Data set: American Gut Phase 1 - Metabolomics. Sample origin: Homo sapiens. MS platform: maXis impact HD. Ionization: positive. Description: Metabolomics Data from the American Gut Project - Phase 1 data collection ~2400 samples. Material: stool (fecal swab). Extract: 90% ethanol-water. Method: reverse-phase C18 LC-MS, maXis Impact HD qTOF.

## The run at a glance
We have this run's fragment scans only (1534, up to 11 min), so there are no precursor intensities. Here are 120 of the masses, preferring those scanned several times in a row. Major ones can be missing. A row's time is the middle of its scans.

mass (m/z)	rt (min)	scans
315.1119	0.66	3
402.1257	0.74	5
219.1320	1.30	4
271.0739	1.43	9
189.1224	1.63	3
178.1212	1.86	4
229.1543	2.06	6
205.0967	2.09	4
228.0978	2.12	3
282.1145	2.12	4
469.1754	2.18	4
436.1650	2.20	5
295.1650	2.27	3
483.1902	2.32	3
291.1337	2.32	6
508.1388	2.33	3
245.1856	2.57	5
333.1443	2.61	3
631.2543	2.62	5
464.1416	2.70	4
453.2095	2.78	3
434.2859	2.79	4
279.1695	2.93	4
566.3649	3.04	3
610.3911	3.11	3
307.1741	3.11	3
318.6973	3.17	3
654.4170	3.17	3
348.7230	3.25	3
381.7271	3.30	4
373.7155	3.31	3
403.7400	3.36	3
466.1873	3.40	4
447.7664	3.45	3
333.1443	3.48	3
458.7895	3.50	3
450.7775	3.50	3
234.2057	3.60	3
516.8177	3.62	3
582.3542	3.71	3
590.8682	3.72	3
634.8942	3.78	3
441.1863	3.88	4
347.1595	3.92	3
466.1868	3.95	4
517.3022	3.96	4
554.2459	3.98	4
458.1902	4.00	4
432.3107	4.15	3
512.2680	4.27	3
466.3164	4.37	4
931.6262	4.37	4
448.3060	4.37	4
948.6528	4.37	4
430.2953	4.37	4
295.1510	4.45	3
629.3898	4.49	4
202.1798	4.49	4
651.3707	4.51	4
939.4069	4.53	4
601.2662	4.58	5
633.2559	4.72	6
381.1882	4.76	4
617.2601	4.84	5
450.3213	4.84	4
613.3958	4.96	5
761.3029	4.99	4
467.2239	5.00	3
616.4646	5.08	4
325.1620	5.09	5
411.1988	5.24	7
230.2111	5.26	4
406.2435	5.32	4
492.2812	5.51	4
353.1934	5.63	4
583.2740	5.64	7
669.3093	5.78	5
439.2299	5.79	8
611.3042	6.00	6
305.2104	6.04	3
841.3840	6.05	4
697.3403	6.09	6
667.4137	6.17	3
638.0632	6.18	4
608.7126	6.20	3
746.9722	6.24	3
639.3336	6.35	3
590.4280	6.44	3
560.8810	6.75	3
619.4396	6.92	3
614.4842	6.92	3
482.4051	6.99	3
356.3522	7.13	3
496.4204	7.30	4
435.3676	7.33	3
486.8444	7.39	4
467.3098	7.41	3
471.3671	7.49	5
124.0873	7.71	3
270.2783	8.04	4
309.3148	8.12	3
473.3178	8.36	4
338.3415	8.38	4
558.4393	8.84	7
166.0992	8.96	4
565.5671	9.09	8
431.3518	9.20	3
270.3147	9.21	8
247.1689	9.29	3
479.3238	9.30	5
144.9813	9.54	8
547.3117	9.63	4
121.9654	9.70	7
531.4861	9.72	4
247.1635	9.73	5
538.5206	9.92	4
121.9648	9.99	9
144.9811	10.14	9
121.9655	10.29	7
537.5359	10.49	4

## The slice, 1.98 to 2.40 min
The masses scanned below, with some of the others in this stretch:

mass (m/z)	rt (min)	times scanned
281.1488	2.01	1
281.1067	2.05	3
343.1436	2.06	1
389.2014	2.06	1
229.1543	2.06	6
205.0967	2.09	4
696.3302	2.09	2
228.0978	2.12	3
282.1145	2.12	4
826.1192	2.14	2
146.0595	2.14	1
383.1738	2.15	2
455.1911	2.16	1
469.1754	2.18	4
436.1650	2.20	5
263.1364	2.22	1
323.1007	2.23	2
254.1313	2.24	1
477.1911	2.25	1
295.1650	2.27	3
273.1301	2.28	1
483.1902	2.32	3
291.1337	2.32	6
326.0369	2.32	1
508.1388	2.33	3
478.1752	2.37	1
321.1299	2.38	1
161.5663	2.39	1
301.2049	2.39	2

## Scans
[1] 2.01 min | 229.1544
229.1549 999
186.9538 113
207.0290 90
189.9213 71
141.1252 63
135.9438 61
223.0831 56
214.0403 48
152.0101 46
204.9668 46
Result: Ion formula C11H21N2O3+; adduct and structure open. This scan alone may not settle the call.

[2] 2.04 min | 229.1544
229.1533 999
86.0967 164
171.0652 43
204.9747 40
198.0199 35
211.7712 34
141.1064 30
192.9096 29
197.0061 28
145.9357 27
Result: Ion formula C11H21N2O3+; adduct and structure open. This scan alone may not settle the call.

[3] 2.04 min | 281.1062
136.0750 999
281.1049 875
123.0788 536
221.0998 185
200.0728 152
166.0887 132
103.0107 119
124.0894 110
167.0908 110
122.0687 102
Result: C12H17N4O2S+; most likely C12H16N4O2S as [M+H]+. No structure assigned.
Annotated peaks: 281.1049: C12H17N4O2S+ precursor | 200.0728: C9H14NO2S+ (C3H3N3 lost) | 136.0750: C8H10NO+ (C4H7N3OS lost) | 123.0788: C6H9N3+•
Chance of each structure for C12H16N4O2S [M+H]+: Cc1ncc(Cn2c(C)c(CCO)sc2=O)c(N)n1 (38%) | something else (62%)

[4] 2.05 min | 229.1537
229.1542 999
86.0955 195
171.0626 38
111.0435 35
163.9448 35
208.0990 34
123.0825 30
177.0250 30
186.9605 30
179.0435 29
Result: Ion formula C11H21N2O3+; adduct and structure open. This scan alone may not settle the call.

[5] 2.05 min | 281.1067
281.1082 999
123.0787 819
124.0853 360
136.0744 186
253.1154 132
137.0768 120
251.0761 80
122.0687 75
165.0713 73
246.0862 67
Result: Ion formula probably C12H17N4O2S+.
Annotated peaks: 281.1082: C12H17N4O2S+ precursor | 123.0787: C6H9N3+•
Chance of each structure for C12H16N4O2S [M+H]+: Cc1ncc(Cn2c(C)c(CCO)sc2=O)c(N)n1 (38%) | something else (62%)

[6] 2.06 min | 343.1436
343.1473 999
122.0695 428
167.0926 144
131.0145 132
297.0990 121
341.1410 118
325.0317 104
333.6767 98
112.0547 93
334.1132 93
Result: No confident formula. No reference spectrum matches.

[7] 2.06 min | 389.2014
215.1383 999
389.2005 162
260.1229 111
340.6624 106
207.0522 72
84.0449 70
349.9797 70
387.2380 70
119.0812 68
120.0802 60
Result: Low-mass fragments fit 120.0802 C8H10N+, 119.0812 C4H11N2O2+, 84.0449 C4H6NO+. No confident formula. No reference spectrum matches.

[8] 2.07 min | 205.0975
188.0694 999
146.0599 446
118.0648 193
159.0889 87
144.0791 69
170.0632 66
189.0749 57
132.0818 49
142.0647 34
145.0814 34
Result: [M+H]+ of Tryptophan (C11H12N2O2); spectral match. NC(Cc1c[nH]c2ccccc12)C(=O)O Alternative with the same formula: O=C(O)CNCc1c[nH]c2ccccc12.
Annotated peaks: 188.0694: C11H10NO2+ (NH3 lost) | 146.0599: C9H8NO+ (C2H5NO lost) | 142.0647: C10H8N+ (CH5NO2 lost) | 118.0648: C8H8N+ (C3H5NO2 lost)

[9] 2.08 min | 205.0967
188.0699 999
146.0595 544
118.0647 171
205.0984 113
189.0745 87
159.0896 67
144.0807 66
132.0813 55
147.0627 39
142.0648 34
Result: C11H12N2O2, seen as [M+H]+. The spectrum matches Tryptophan, NC(Cc1c[nH]c2ccccc12)C(=O)O (MSI level 2). The spectrum does not separate it from O=C(O)CNCc1c[nH]c2ccccc12. Class: Indoles and derivatives.
Annotated peaks: 205.0984: C11H13N2O2+ precursor | 188.0699: C11H10NO2+ (NH3 lost) | 146.0595: C9H8NO+ (C2H5NO lost) | 144.0807: C10H10N+ (CH3NO2 lost) | 142.0648: C10H8N+ (CH5NO2 lost) | 132.0813: C9H10N+ (C2H3NO2 lost) | 118.0647: C8H8N+ (C3H5NO2 lost)

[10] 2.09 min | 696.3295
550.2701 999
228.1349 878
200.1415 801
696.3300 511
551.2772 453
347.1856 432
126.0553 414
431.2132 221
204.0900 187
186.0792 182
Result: C28H50N5O15+; most likely C28H49N5O15 as [M+H]+. No structure assigned.
Annotated peaks: 696.3300: C28H50N5O15+ precursor | 204.0900: C11H12N2O2+• | 186.0792: C11H10N2O+• | 126.0553: C6H8NO2+
Chance of each structure for C28H49N5O15 [M+H]+: CC(=O)NC1C(NC(=O)CC(N)C(=O)NC(CC(C)C)C(=O)NC(C(=O)O)C(C)OC2OC(C)C(O)C(O)C2O)OC(CO)C(O)C1O (in silico) (12%) | something else (88%)

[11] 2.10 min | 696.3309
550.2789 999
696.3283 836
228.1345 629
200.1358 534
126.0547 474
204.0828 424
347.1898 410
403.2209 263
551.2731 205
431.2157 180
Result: C28H50N5O15+; most likely C28H49N5O15 as [M+H]+. No structure assigned.
Annotated peaks: 696.3283: C28H50N5O15+ precursor | 550.2789: C20H44N3O14+ (C8H6N2O lost) | 431.2157: C20H33NO9+• | 403.2209: C19H33NO8+• | 347.1898: C14H27N4O6+ | 228.1345: C10H18N3O3+ | 126.0547: C6H8NO2+
Chance of each structure for C28H49N5O15 [M+H]+: CC(=O)NC1C(NC(=O)CC(N)C(=O)NC(CC(C)C)C(=O)NC(C(=O)O)C(C)OC2OC(C)C(O)C(O)C2O)OC(CO)C(O)C1O (in silico) (12%) | something else (88%)

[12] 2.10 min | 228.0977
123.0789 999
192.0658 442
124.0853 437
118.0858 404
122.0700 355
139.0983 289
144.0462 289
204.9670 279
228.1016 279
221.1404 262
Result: Low-mass fragments fit 118.0858 C5H12NO2+. No confident formula. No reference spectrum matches.

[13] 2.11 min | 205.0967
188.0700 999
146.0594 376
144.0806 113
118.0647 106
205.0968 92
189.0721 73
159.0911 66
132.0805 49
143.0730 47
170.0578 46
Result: Level 2: Tryptophan | C11H12N2O2 | [M+H]+ | NC(Cc1c[nH]c2ccccc12)C(=O)O Ambiguous: O=C(O)CNCc1c[nH]c2ccccc12 fits too. Class: Organoheterocyclic compounds / Indoles and derivatives.
Annotated peaks: 205.0968: C11H13N2O2+ precursor | 188.0700: C11H10NO2+ (NH3 lost) | 159.0911: C10H11N2+ (CH2O2 lost) | 146.0594: C9H8NO+ (C2H5NO lost) | 144.0806: C10H10N+ (CH3NO2 lost) | 132.0805: C9H10N+ (C2H3NO2 lost) | 118.0647: C8H8N+ (C3H5NO2 lost)

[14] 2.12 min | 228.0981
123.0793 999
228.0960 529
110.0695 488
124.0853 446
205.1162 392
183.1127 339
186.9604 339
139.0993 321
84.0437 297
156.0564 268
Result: Low-mass fragments fit 84.0437 C4H6NO+. No confident formula. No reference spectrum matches.

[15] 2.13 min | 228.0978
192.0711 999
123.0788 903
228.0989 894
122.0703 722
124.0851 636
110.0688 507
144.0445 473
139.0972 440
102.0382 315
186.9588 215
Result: Low-mass fragments fit 122.0703 C6H8N3+. No confident formula. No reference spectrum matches.

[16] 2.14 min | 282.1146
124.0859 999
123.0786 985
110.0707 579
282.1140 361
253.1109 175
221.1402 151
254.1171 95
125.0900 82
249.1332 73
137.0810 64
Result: Low-mass fragments fit 124.0859 C6H10N3+. No confident formula. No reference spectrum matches.

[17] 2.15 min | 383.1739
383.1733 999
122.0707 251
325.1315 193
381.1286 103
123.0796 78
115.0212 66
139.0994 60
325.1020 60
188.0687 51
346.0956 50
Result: Low-mass fragments fit 122.0707 C6H8N3+. No confident formula. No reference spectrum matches.

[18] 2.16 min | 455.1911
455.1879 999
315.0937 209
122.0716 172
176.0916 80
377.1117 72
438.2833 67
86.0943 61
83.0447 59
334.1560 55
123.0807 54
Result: Low-mass fragments fit 123.0807 C8H11O+. No confident formula. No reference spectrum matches.

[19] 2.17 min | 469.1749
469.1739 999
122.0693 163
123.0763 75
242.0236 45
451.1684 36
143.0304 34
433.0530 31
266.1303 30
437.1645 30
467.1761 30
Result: Best formula C21H21FN8O4 as [M+H]+; not identified further.
Annotated peaks: 469.1739: C21H22FN8O4+ precursor | 437.1645: C20H21N8O4+ (CHF lost) | 266.1303: C13H17FN3O2+ | 123.0763: C3H11N2O3+

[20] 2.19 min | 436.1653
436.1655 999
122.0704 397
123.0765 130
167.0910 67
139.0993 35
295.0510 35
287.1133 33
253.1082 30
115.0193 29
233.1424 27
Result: Low-mass fragments fit 122.0704 C6H8N3+. No confident formula. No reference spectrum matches.

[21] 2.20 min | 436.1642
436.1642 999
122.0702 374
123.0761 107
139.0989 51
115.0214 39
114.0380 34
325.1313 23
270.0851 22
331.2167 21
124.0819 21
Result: Low-mass fragments fit 122.0702 C6H8N3+. No confident formula. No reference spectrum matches.

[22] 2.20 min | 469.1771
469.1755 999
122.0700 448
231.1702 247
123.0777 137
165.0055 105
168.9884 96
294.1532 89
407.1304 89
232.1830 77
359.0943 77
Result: No confident formula. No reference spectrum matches.

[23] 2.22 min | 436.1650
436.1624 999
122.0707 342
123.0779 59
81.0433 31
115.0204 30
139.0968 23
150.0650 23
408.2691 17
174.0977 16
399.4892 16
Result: Low-mass fragments fit 139.0968 C6H11N4+, 122.0707 C6H8N3+. No confident formula. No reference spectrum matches.

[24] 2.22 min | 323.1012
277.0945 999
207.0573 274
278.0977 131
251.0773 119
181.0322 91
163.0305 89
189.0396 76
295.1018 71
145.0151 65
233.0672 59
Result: Reads as metal adduct ion.

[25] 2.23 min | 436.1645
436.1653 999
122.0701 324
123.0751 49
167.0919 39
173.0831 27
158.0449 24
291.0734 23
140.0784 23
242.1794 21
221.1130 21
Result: No confident formula. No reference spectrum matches.

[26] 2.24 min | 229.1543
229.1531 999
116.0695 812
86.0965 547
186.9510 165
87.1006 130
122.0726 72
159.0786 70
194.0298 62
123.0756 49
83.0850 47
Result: C11H21N2O3+; most likely C11H20N2O3 as [M+H]+. No structure assigned. Likely class: Carboxylic acids and derivatives. This scan alone may not settle the call.
Annotated peaks: 229.1531: C11H21N2O3+ precursor | 123.0756: C3H11N2O3+ (C8H10 lost) | 116.0695: C5H10NO2+ (C6H11NO lost) | 86.0965: C5H12N+ (C6H9NO3 lost) | 83.0850: C6H11+ (C5H10N2O3 lost)
Chance of each structure for C11H20N2O3 [M+H]+: H-Ile-Pro-OH, CCC(C)C(N)C(=O)N1CCCC1C(=O)O (9%) | Leucylproline, CC(C)CC(N)C(=O)N1CCCC1C(=O)O (7%) | something else (84%)

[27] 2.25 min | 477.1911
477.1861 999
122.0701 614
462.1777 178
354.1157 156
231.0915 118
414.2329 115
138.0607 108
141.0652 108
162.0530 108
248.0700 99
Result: Low-mass fragments fit 141.0652 C6H9N2O2+. Formula candidates: C19H30N6NaO5S+, score 0.25. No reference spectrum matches.

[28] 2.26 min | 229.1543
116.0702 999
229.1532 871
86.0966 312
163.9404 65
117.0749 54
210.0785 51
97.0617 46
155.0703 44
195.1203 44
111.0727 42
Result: C11H21N2O3+; most likely C11H20N2O3 as [M+H]+. No structure assigned. Likely class: Carboxylic acids and derivatives.
Annotated peaks: 229.1532: C11H21N2O3+ precursor | 155.0703: C8H11O3+ (C3H10N2 lost) | 116.0702: C5H10NO2+ (C6H11NO lost) | 86.0966: C5H12N+ (C6H9NO3 lost)
Chance of each structure for C11H20N2O3 [M+H]+: H-Ile-Pro-OH, CCC(C)C(N)C(=O)N1CCCC1C(=O)O (20%) | Leucylproline, CC(C)CC(N)C(=O)N1CCCC1C(=O)O (3%) | something else (77%)

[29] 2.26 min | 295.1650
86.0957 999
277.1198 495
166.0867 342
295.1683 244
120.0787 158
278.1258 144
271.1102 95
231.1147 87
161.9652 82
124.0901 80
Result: Ion formula probably C15H23N2O4+. Likely class: Carboxylic acids and derivatives.
Annotated peaks: 166.0867: C9H12NO2+ (C6H11NO2 lost) | 86.0957: C5H12N+
Chance of each structure for C15H22N2O4 [M+H]+: H-Leu-Tyr-OH, CC(C)CC(N)C(=O)NC(Cc1ccc(O)cc1)C(=O)O (20%) | Ile-Tyr, CCC(C)C(N)C(=O)NC(Cc1ccc(O)cc1)C(=O)O (4%) | something else (76%)

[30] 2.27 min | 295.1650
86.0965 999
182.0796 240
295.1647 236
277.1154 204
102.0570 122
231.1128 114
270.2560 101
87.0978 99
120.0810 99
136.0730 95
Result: C15H23N2O4+; most likely C15H22N2O4 as [M+H]+. No structure assigned.
Annotated peaks: 295.1647: C15H23N2O4+ precursor | 231.1128: C13H15N2O2+ | 120.0810: C8H10N+ (C7H13NO4 lost) | 86.0965: C5H12N+
Chance of each structure for C15H22N2O4 [M+H]+: H-Leu-Tyr-OH, CC(C)CC(N)C(=O)NC(Cc1ccc(O)cc1)C(=O)O (22%) | Ile-Tyr, CCC(C)C(N)C(=O)NC(Cc1ccc(O)cc1)C(=O)O (9%) | something else (69%)

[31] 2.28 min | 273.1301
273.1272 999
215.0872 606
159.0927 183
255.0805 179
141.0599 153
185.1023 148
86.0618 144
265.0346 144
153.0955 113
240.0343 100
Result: No confident formula. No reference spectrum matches.

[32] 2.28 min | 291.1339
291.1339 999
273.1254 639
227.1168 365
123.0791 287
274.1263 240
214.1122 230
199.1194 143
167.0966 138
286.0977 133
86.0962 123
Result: Ion formula probably C15H19N2O4+.

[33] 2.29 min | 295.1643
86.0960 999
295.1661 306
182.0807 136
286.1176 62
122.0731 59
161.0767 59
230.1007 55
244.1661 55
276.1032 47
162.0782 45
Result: [M+H]+ of C15H22N2O4; a weak lead is H-Leu-Tyr-OH, CC(C)CC(N)C(=O)NC(Cc1ccc(O)cc1)C(=O)O or something close to it.
Annotated peaks: 295.1661: C15H23N2O4+ precursor | 182.0807: C9H12NO3+ (C6H11NO lost) | 86.0960: C5H12N+
Chance of each structure for C15H22N2O4 [M+H]+: H-Leu-Tyr-OH, CC(C)CC(N)C(=O)NC(Cc1ccc(O)cc1)C(=O)O (35%) | Ile-Tyr, CCC(C)C(N)C(=O)NC(Cc1ccc(O)cc1)C(=O)O (8%) | something else (57%)

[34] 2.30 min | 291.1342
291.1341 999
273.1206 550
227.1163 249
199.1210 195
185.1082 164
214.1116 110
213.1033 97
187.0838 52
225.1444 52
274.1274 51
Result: C15H19N2O4+; most likely C15H18N2O4 as [M+H]+. No structure assigned.

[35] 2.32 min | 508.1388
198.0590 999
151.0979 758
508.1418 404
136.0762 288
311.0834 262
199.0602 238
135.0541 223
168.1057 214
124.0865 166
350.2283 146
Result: Low-mass fragments fit 136.0762 C8H10NO+, 124.0865 C6H10N3+. No confident formula. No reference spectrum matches.

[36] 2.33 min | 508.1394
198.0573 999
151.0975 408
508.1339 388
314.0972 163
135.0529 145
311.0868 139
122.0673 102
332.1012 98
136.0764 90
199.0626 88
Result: Ion formula probably C22H26N3O9S+.
Annotated peaks: 508.1339: C22H26N3O9S+ precursor | 314.0972: C12H16N3O7+ (C10H10O2S lost) | 311.0868: C13H15N2O7+ (C9H11NO2S lost) | 198.0573: C9H12NO2S+ | 136.0764: C8H10NO+
Chance of each structure for C22H25N3O9S [M+H]+: COc1c(C)cnc(CS(=O)c2nc3ccc(OC4OC(C(=O)O)C(O)C(O)C4O)cc3[nH]2)c1C (in silico) (11%) | something else (89%)

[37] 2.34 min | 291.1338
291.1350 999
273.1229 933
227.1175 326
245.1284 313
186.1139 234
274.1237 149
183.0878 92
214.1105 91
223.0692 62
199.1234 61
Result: C15H19N2O4+; most likely C15H18N2O4 as [M+H]+. No structure assigned.
Annotated peaks: 291.1350: C15H19N2O4+ precursor | 273.1229: C15H17N2O3+ (H2O lost) | 245.1284: C14H17N2O2+ (CH2O2 lost) | 227.1175: C14H15N2O+ (CH2O2 + H2O lost) | 199.1234: C13H15N2+ (C2H4O4 lost) | 186.1139: C12H14N2+•

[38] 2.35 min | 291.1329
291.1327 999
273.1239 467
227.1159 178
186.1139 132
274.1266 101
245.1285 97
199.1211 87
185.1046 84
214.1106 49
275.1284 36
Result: C15H19N2O4+; most likely C15H18N2O4 as [M+H]+. No structure assigned.
Annotated peaks: 291.1327: C15H19N2O4+ precursor | 273.1239: C15H17N2O3+ (H2O lost) | 245.1285: C14H17N2O2+ (CH2O2 lost) | 227.1159: C11H17NO4+• | 214.1106: C13H14N2O+• | 186.1139: C12H14N2+•

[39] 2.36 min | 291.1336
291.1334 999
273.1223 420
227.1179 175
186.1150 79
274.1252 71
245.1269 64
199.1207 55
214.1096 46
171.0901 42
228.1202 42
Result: C15H19N2O4+; most likely C15H18N2O4 as [M+H]+. No structure assigned.
Annotated peaks: 273.1223: C15H17N2O3+ (H2O lost) | 245.1269: C14H17N2O2+ (CH2O2 lost) | 227.1179: C14H15N2O+ (CH2O2 + H2O lost) | 214.1096: C13H14N2O+• | 186.1150: C12H14N2+•

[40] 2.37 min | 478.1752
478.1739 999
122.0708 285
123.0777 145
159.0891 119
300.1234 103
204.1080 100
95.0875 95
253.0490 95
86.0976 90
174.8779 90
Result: Low-mass fragments fit 122.0708 C6H8N3+. No confident formula. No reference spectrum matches.

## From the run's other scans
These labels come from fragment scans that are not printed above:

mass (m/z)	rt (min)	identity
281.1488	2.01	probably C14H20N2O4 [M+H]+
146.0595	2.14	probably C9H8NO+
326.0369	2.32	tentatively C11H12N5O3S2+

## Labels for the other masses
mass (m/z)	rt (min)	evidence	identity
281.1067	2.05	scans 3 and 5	probably C12H16N4O2S [M+H]+
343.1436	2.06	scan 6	unknown
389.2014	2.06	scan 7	unknown
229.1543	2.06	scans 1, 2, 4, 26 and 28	probably C11H20N2O3 [M+H]+
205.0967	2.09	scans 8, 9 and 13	putatively Tryptophan or an isomer, C11H12N2O2 [M+H]+
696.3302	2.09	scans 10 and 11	probably C28H49N5O15 [M+H]+
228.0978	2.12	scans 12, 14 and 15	unknown
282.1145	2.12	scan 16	unknown
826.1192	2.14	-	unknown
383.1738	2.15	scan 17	unknown
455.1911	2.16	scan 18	unknown
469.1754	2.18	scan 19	probably C21H21FN8O4 [M+H]+
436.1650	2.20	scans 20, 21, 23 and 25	unknown
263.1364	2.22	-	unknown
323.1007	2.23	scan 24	probably a metal adduct ion
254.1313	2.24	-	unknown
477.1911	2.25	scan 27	unknown
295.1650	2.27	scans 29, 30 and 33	tentatively H-Leu-Tyr-OH or an isomer, C15H22N2O4 [M+H]+
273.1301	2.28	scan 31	unknown
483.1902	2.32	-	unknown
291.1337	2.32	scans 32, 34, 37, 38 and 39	probably C15H18N2O4 [M+H]+
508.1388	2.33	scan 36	tentatively C22H26N3O9S+
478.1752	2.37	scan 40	unknown
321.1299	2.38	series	likely a PEG-type polymer or detergent, one of a series 44.026 Da apart in neutral mass
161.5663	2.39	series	likely a PEG-type polymer or detergent, one of a series 44.026 Da apart in neutral mass
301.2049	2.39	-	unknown